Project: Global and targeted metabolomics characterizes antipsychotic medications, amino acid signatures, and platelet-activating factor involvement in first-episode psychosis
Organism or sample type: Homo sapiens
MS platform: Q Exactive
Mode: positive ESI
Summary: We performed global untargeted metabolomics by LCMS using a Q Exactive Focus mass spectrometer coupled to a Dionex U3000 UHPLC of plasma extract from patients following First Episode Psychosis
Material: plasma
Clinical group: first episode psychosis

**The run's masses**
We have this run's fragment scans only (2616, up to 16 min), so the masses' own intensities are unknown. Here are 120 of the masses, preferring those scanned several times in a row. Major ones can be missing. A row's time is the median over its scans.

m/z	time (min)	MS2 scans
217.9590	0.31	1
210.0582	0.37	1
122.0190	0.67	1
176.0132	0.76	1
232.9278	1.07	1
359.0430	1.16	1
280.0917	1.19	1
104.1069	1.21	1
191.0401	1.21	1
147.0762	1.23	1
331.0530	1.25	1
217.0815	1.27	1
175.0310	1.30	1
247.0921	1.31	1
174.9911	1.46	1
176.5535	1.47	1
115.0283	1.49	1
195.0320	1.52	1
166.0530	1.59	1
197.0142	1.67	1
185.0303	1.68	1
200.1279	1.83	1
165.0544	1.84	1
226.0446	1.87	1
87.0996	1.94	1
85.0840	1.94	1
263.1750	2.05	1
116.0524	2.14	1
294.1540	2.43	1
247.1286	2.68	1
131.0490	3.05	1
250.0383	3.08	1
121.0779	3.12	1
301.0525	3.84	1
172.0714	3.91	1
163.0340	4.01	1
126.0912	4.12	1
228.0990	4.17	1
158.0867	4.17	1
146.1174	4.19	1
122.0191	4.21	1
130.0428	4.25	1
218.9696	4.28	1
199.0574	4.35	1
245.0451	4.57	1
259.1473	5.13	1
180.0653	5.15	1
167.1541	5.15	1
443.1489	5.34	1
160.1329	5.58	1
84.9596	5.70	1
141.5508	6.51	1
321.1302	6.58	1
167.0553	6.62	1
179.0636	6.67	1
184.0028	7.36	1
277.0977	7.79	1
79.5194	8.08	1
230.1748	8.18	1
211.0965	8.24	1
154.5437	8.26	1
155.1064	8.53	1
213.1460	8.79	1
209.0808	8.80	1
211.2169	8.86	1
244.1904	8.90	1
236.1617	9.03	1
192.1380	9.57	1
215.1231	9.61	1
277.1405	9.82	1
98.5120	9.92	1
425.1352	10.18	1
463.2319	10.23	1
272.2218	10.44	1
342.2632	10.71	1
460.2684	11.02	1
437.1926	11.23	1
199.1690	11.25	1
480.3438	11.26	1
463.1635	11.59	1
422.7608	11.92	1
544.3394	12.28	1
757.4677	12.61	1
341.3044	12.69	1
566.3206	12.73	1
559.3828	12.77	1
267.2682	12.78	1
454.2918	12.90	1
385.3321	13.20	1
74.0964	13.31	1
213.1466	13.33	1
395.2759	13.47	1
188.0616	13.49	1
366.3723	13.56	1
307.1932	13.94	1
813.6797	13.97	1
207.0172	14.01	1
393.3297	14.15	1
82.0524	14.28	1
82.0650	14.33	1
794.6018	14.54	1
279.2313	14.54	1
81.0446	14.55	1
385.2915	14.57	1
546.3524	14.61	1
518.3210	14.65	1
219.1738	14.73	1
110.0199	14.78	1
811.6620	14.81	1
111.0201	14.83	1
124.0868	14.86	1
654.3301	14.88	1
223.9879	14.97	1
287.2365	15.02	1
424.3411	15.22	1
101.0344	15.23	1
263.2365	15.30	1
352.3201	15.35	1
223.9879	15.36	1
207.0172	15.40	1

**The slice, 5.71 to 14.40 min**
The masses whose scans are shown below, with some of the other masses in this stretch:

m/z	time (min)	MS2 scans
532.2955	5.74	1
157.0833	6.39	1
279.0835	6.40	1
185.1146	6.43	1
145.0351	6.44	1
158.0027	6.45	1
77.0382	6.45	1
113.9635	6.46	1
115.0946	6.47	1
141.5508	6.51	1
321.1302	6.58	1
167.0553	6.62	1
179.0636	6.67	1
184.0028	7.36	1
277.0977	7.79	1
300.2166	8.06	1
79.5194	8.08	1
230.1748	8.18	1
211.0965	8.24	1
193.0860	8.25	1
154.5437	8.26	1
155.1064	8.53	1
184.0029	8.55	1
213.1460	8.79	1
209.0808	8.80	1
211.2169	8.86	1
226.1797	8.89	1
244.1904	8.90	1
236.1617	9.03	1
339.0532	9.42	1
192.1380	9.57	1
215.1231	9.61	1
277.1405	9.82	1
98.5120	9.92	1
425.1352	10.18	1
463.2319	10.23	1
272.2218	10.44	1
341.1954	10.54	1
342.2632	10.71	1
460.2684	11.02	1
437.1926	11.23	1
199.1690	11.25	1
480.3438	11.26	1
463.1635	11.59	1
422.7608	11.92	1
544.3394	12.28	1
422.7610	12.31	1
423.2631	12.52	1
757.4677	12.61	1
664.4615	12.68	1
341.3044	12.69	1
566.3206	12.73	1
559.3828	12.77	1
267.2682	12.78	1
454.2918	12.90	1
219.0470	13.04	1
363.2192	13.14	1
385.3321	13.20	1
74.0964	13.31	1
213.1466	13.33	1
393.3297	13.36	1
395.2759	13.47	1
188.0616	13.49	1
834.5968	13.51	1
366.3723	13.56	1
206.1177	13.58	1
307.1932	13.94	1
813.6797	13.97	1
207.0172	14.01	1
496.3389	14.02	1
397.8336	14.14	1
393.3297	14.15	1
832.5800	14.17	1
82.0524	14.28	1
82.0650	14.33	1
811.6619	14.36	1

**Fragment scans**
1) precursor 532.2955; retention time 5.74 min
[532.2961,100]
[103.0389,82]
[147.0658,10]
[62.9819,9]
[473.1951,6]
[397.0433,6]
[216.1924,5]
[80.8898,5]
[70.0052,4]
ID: Formula candidates: C22H46NO13+ 0.12. Low-mass fragments fit 103.0389 C4H7O3+.

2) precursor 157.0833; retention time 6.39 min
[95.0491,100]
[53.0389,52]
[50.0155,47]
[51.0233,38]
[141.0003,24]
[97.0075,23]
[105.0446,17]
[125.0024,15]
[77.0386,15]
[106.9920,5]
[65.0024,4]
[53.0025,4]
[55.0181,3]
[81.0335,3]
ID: Ion formula probably C6H14NaO3+. This spectrum alone may not be enough to confirm it.

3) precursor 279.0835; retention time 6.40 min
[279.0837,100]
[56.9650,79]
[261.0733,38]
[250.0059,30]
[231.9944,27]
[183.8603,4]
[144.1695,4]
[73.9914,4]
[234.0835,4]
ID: Probably not a sample metabolite as such: calcium adduct ion, CaC12H19N2OS+.

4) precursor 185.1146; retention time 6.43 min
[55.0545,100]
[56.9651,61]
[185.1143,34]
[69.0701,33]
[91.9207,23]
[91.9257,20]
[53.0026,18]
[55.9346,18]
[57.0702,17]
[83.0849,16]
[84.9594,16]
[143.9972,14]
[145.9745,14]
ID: Ion formula probably C8H18NaO3+. A better scan would help confirm this.

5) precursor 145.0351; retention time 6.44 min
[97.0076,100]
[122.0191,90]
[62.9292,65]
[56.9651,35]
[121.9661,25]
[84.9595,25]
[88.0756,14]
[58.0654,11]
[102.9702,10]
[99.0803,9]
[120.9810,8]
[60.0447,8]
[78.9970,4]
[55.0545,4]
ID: Not annotated.

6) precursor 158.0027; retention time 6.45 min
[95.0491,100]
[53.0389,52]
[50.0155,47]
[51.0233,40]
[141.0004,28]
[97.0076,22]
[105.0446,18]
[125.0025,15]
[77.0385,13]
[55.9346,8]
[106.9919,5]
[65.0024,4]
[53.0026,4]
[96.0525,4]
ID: No annotation.

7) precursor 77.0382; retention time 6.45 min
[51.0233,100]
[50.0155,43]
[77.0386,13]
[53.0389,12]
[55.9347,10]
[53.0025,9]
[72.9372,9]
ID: Tentatively Phenol, Oc1ccccc1 (C6H6O, [M+H-H2O]+).
Structure candidates for C6H6O [M+H-H2O]+, most likely first: Phenol, Oc1ccccc1, p=0.68 | none of these, p=0.32
Fragment ions: m/z 50.0155 C4H2+• | m/z 51.0233 C4H3+ loss of C2H2 | m/z 77.0386 precursor

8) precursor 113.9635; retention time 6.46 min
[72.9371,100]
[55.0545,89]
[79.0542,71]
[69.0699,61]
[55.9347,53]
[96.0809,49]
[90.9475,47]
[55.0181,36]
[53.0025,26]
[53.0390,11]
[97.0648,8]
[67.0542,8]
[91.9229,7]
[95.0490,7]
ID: Probably not a sample metabolite as such: iron adduct ion, FeC2H4NO+.

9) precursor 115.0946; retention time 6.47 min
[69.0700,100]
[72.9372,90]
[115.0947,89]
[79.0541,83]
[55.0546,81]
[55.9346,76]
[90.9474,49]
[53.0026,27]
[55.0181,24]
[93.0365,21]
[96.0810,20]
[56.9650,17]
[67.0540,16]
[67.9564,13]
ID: Tentatively Caprolactam, OC1=NCCCCC1 (C6H11NO, [M+H]+). The selected precursor is its M+1 isotope peak.

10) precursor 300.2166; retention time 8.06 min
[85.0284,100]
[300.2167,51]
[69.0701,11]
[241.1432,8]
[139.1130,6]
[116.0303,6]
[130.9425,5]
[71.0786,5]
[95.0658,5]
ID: Ion formula C16H30NO4+; adduct and structure open. Likely class: Fatty Acyls.
Fragment ions: m/z 69.0701 C5H9+ | m/z 85.0284 C4H5O2+ | m/z 241.1432 C13H21O4+ loss of C3H9N | m/z 300.2167 precursor

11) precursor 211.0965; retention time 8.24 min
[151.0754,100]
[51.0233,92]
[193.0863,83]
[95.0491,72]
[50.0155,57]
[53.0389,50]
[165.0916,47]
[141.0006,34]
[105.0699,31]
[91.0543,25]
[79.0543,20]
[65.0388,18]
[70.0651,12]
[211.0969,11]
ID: Formula only (level 4): C11H14O4, [M+H]+.
Fragment ions: m/z 50.0155 C4H2+• | m/z 51.0233 C4H3+ | m/z 53.0389 C4H5+ | m/z 65.0388 C5H5+ | m/z 79.0543 C6H7+ | m/z 91.0543 C7H7+ | m/z 95.0491 C6H7O+ | m/z 105.0699 C8H9+ | m/z 151.0754 C9H11O2+ loss of C2H4O2 | m/z 165.0916 C10H13O2+ loss of CH2O2 | m/z 193.0863 C11H13O3+ loss of H2O | m/z 211.0969 precursor

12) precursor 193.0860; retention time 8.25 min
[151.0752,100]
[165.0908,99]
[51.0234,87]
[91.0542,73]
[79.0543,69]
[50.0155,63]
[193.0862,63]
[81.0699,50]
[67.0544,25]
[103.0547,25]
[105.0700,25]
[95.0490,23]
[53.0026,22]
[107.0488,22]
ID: Comes out with scan 11, and the two masses fit one molecule, C11H14O4, as [M+H]+ there and [M+H-H2O]+ here. The ion is then C11H13O3+.
Fragment ions: m/z 50.0155 C4H2+• | m/z 51.0234 C4H3+ | m/z 53.0026 C3HO+ | m/z 67.0544 C5H7+ | m/z 79.0543 C6H7+ | m/z 81.0699 C6H9+ | m/z 91.0542 C7H7+ | m/z 95.0490 C6H7O+ loss of C5H6O2 | m/z 103.0547 C8H7+ loss of C3H6O3 | m/z 105.0700 C8H9+ loss of C3H4O3 | m/z 107.0488 C7H7O+ loss of C4H6O2 | m/z 151.0752 C9H11O2+ loss of C2H2O | m/z 165.0908 C10H13O2+ loss of CO | m/z 193.0862 precursor

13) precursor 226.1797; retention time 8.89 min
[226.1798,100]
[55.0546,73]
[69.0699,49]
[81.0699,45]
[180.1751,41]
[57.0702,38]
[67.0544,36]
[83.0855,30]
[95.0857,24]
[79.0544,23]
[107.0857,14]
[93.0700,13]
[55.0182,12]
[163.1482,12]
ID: Ion formula C13H24NO2+; adduct and structure open.
Fragment ions: m/z 55.0182 C3H3O+ | m/z 55.0546 C4H7+ | m/z 57.0702 C4H9+ | m/z 67.0544 C5H7+ | m/z 69.0699 C5H9+ | m/z 79.0544 C6H7+ | m/z 81.0699 C6H9+ | m/z 83.0855 C6H11+ | m/z 93.0700 C7H9+ | m/z 95.0857 C7H11+ | m/z 107.0857 C8H11+ | m/z 163.1482 C12H19+ loss of CH5NO2 | m/z 180.1751 C12H22N+ loss of CH2O2 | m/z 226.1798 precursor

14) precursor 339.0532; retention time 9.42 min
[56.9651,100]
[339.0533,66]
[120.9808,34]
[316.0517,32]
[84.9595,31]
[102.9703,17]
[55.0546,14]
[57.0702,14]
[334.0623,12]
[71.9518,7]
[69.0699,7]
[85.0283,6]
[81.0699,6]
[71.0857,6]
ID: Low-mass fragments fit 85.0283 C4H5O2+, 81.0699 C6H9+, 71.0857 C5H11+, 69.0699 C5H9+, 57.0702 C4H9+, 55.0546 C4H7+.

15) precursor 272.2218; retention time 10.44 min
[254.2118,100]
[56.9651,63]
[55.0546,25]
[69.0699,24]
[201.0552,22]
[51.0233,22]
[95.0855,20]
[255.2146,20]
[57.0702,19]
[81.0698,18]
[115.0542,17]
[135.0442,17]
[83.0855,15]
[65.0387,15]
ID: Ion formula C15H30NO3+; adduct and structure open.
Fragment ions: m/z 51.0233 C4H3+ | m/z 55.0546 C4H7+ | m/z 57.0702 C4H9+ | m/z 65.0387 C5H5+ | m/z 69.0699 C5H9+ | m/z 81.0698 C6H9+ | m/z 83.0855 C6H11+ | m/z 95.0855 C7H11+ | m/z 115.0542 C9H7+ | m/z 254.2118 C15H28NO2+ loss of H2O

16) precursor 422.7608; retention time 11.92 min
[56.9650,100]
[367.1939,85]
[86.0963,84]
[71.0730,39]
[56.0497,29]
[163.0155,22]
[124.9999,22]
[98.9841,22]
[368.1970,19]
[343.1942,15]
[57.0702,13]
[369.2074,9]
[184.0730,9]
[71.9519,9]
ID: Low-mass fragments fit 86.0963 C5H12N+, 57.0702 C4H9+, 56.0497 C3H6N+.

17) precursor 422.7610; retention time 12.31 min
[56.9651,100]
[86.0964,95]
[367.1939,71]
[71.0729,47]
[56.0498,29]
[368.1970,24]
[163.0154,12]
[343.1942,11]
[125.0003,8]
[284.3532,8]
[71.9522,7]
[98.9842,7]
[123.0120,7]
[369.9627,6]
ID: Low-mass fragments fit 86.0964 C5H12N+, 56.0498 C3H6N+. Often a marker: 86.0964 (leucine or isoleucine immonium); isomers are possible.

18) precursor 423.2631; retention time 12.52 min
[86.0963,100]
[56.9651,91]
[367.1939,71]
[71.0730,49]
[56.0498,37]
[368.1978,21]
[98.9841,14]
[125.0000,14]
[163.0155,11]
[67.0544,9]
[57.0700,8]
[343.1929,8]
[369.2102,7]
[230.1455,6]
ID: Low-mass fragments fit 86.0963 C5H12N+, 67.0544 C5H7+, 57.0700 C4H9+, 56.0498 C3H6N+. Often a marker: 86.0963 (leucine or isoleucine immonium); isomers are possible.

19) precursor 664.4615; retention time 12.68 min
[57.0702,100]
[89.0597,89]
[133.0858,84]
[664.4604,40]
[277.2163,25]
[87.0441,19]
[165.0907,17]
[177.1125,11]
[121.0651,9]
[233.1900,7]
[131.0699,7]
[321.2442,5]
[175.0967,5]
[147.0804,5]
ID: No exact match. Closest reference: Nonoxynol-9, CCCCCCCCCc1ccc(OCCOCCOCCOCCOCCOCCOCCOCCOCCO)cc1 ([M+NH4]+ 634.4525), shifted by +30.0106 (+CH2O). Likely C34H62O11, observed as [M+NH4]+. Treat the relationship as a lead only.
Fragment ions: m/z 57.0702 C4H9+ | m/z 87.0441 C4H7O2+ | m/z 89.0597 C4H9O2+ | m/z 121.0651 C8H9O+ | m/z 131.0699 C6H11O3+ | m/z 133.0858 C6H13O3+ | m/z 147.0804 C10H11O+ | m/z 165.0907 C10H13O2+ | m/z 175.0967 C8H15O4+ | m/z 177.1125 C8H17O4+ | m/z 277.2163 C18H29O2+ | m/z 664.4604 precursor

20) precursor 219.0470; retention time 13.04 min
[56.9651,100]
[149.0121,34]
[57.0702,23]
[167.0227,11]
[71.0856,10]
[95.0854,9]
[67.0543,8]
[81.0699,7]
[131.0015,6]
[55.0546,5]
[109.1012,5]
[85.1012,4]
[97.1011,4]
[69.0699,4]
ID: Ion formula probably C12H11O2S+. This spectrum alone may not be enough to confirm it. Some main peaks are unassigned, so the spectrum may be mixed.

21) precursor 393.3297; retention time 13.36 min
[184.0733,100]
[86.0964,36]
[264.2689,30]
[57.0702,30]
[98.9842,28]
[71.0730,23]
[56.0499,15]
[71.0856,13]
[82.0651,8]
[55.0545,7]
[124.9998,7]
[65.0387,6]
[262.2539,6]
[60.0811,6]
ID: Low-mass fragments fit 86.0964 C5H12N+, 82.0651 C5H8N+, 71.0856 C5H11+, 65.0387 C5H5+, 60.0811 C3H10N+, 57.0702 C4H9+, 56.0499 C3H6N+, 55.0545 C4H7+.

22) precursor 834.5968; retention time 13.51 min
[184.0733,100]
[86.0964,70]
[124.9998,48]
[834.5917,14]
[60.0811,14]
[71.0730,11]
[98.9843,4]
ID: Lipid PC 40:6 (C48H84NO8P, [M+H]+); chains and positions are not fixed.
Fragment ions: m/z 60.0811 C3H10N+ | m/z 86.0964 C5H12N+ | m/z 98.9843 H4O4P+ | m/z 124.9998 C2H6O4P+ | m/z 184.0733 C5H15NO4P+ | m/z 834.5917 precursor

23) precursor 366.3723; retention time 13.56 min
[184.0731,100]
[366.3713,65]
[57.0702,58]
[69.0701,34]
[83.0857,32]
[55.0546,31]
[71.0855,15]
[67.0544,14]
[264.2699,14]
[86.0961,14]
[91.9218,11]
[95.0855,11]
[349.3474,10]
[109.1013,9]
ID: Mass differences fit NH3 to 349.3474. Low-mass fragments fit 109.1013 C8H13+, 95.0855 C7H11+, 86.0961 C5H12N+, 83.0857 C6H11+, 71.0855 C5H11+, 69.0701 C5H9+, 67.0544 C5H7+, 57.0702 C4H9+, 55.0546 C4H7+.

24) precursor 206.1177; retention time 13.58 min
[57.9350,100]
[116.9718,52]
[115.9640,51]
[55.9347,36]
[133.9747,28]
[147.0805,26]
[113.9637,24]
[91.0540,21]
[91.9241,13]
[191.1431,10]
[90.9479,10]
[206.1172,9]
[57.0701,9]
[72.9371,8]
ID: Low-mass fragments fit 91.0540 C7H7+, 57.0701 C4H9+. Often a marker: 91.0540 (benzyl or tropylium); isomers are possible.

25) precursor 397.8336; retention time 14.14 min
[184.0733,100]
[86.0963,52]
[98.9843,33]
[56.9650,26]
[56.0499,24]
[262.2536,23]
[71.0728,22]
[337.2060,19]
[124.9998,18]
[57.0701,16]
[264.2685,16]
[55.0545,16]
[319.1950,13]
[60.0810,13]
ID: Low-mass fragments fit 86.0963 C5H12N+, 60.0810 C3H10N+, 57.0701 C4H9+, 56.0499 C3H6N+, 55.0545 C4H7+.

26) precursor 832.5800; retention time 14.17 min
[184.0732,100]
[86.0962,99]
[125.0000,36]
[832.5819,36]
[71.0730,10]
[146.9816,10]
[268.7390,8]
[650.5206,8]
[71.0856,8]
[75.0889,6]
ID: Ion formula C46H84NNaO8P+; adduct and structure open. Likely class: Glycerophospholipids. This ion alone may not settle the call.
Fragment ions: m/z 71.0856 C5H11+ | m/z 86.0962 C5H12N+ | m/z 146.9816 C2H5NaO4P+ | m/z 832.5819 precursor

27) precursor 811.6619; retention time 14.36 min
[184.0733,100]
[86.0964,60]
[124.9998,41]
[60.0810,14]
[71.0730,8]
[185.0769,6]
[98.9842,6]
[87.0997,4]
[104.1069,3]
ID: Likely the lipid SM 42:3;O2 (C47H91N2O6P, [M+H]+).
Fragment ions: m/z 60.0810 C3H10N+ | m/z 86.0964 C5H12N+ | m/z 98.9842 H4O4P+ | m/z 124.9998 C2H6O4P+ | m/z 184.0733 C5H15NO4P+

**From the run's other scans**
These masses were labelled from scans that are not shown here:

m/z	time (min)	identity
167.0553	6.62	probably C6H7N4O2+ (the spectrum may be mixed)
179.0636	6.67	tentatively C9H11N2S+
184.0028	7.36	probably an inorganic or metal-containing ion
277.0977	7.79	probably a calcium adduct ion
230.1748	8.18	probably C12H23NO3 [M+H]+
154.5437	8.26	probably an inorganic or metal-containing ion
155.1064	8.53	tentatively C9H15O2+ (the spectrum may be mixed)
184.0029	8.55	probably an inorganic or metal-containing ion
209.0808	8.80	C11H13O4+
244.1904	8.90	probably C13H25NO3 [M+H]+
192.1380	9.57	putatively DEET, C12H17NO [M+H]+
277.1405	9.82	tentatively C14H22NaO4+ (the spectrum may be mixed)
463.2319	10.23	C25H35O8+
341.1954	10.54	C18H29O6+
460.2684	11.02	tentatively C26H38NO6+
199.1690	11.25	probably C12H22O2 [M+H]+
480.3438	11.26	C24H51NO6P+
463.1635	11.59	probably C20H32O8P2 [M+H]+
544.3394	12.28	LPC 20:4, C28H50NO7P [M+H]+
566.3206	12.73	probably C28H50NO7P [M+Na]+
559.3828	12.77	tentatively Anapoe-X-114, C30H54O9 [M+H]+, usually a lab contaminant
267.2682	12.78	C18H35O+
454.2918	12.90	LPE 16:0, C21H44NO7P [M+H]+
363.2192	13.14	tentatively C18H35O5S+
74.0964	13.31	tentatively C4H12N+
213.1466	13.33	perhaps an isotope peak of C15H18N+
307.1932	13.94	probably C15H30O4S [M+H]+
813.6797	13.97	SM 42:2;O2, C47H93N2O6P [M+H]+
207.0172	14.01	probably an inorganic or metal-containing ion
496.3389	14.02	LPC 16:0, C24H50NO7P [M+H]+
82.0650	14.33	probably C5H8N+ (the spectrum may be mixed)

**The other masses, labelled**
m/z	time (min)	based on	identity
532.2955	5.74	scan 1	unknown
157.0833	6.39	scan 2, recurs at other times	tentatively C6H14NaO3+ (perhaps background, or a peak's tail)
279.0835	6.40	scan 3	probably a calcium adduct ion
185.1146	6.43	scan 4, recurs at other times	tentatively C8H18NaO3+ (perhaps background, or a peak's tail)
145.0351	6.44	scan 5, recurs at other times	unknown (perhaps background, or a peak's tail)
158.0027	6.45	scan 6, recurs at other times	unknown (perhaps background, or a peak's tail)
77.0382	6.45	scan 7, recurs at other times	tentatively Phenol, C6H6O [M+H-H2O]+ (perhaps background, or a peak's tail)
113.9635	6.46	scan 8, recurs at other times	probably an iron adduct ion (perhaps background, or a peak's tail)
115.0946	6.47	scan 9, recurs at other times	perhaps an isotope peak of C6H12NO+ (perhaps background, or a peak's tail)
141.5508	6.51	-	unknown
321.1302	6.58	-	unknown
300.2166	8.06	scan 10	C16H30NO4+
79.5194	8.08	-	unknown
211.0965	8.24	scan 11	probably C11H14O4 [M+H]+
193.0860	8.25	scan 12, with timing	probably [M+H-H2O]+ of the molecule that gives 211.0965 (C11H14O4)
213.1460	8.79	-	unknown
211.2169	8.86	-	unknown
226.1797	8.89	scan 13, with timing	probably [M+H-H2O]+ of the molecule that gives 244.1904 (C13H25NO3)
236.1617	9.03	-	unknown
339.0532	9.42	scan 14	unknown
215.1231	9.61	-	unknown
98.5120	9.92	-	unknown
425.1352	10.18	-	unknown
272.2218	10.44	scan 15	C15H30NO3+
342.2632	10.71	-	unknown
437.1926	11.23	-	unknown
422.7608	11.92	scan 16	unknown
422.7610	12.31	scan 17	unknown
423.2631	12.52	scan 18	unknown
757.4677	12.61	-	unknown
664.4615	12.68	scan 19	probably C34H62O11 [M+NH4]+
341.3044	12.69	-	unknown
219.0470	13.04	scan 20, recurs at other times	tentatively C12H11O2S+ (the spectrum may be mixed) (perhaps background, or a peak's tail)
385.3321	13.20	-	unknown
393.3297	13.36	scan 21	unknown
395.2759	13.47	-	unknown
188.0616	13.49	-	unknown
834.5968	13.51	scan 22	PC 40:6, C48H84NO8P [M+H]+
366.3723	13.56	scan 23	unknown
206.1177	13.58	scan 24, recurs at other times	unknown (perhaps background, or a peak's tail)
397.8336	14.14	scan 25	unknown
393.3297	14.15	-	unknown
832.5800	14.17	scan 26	probably C46H84NNaO8P+
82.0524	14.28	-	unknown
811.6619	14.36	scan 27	likely SM 42:3;O2, C47H91N2O6P [M+H]+

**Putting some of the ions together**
- At 8.24 min, 2 masses probably come from one molecule, C11H14O4: 211.0965 [M+H]+ and 193.0860 [M+H-H2O]+.
- At 8.90 min, 2 masses probably come from one molecule, C13H25NO3: 244.1904 [M+H]+ and 226.1797 [M+H-H2O]+.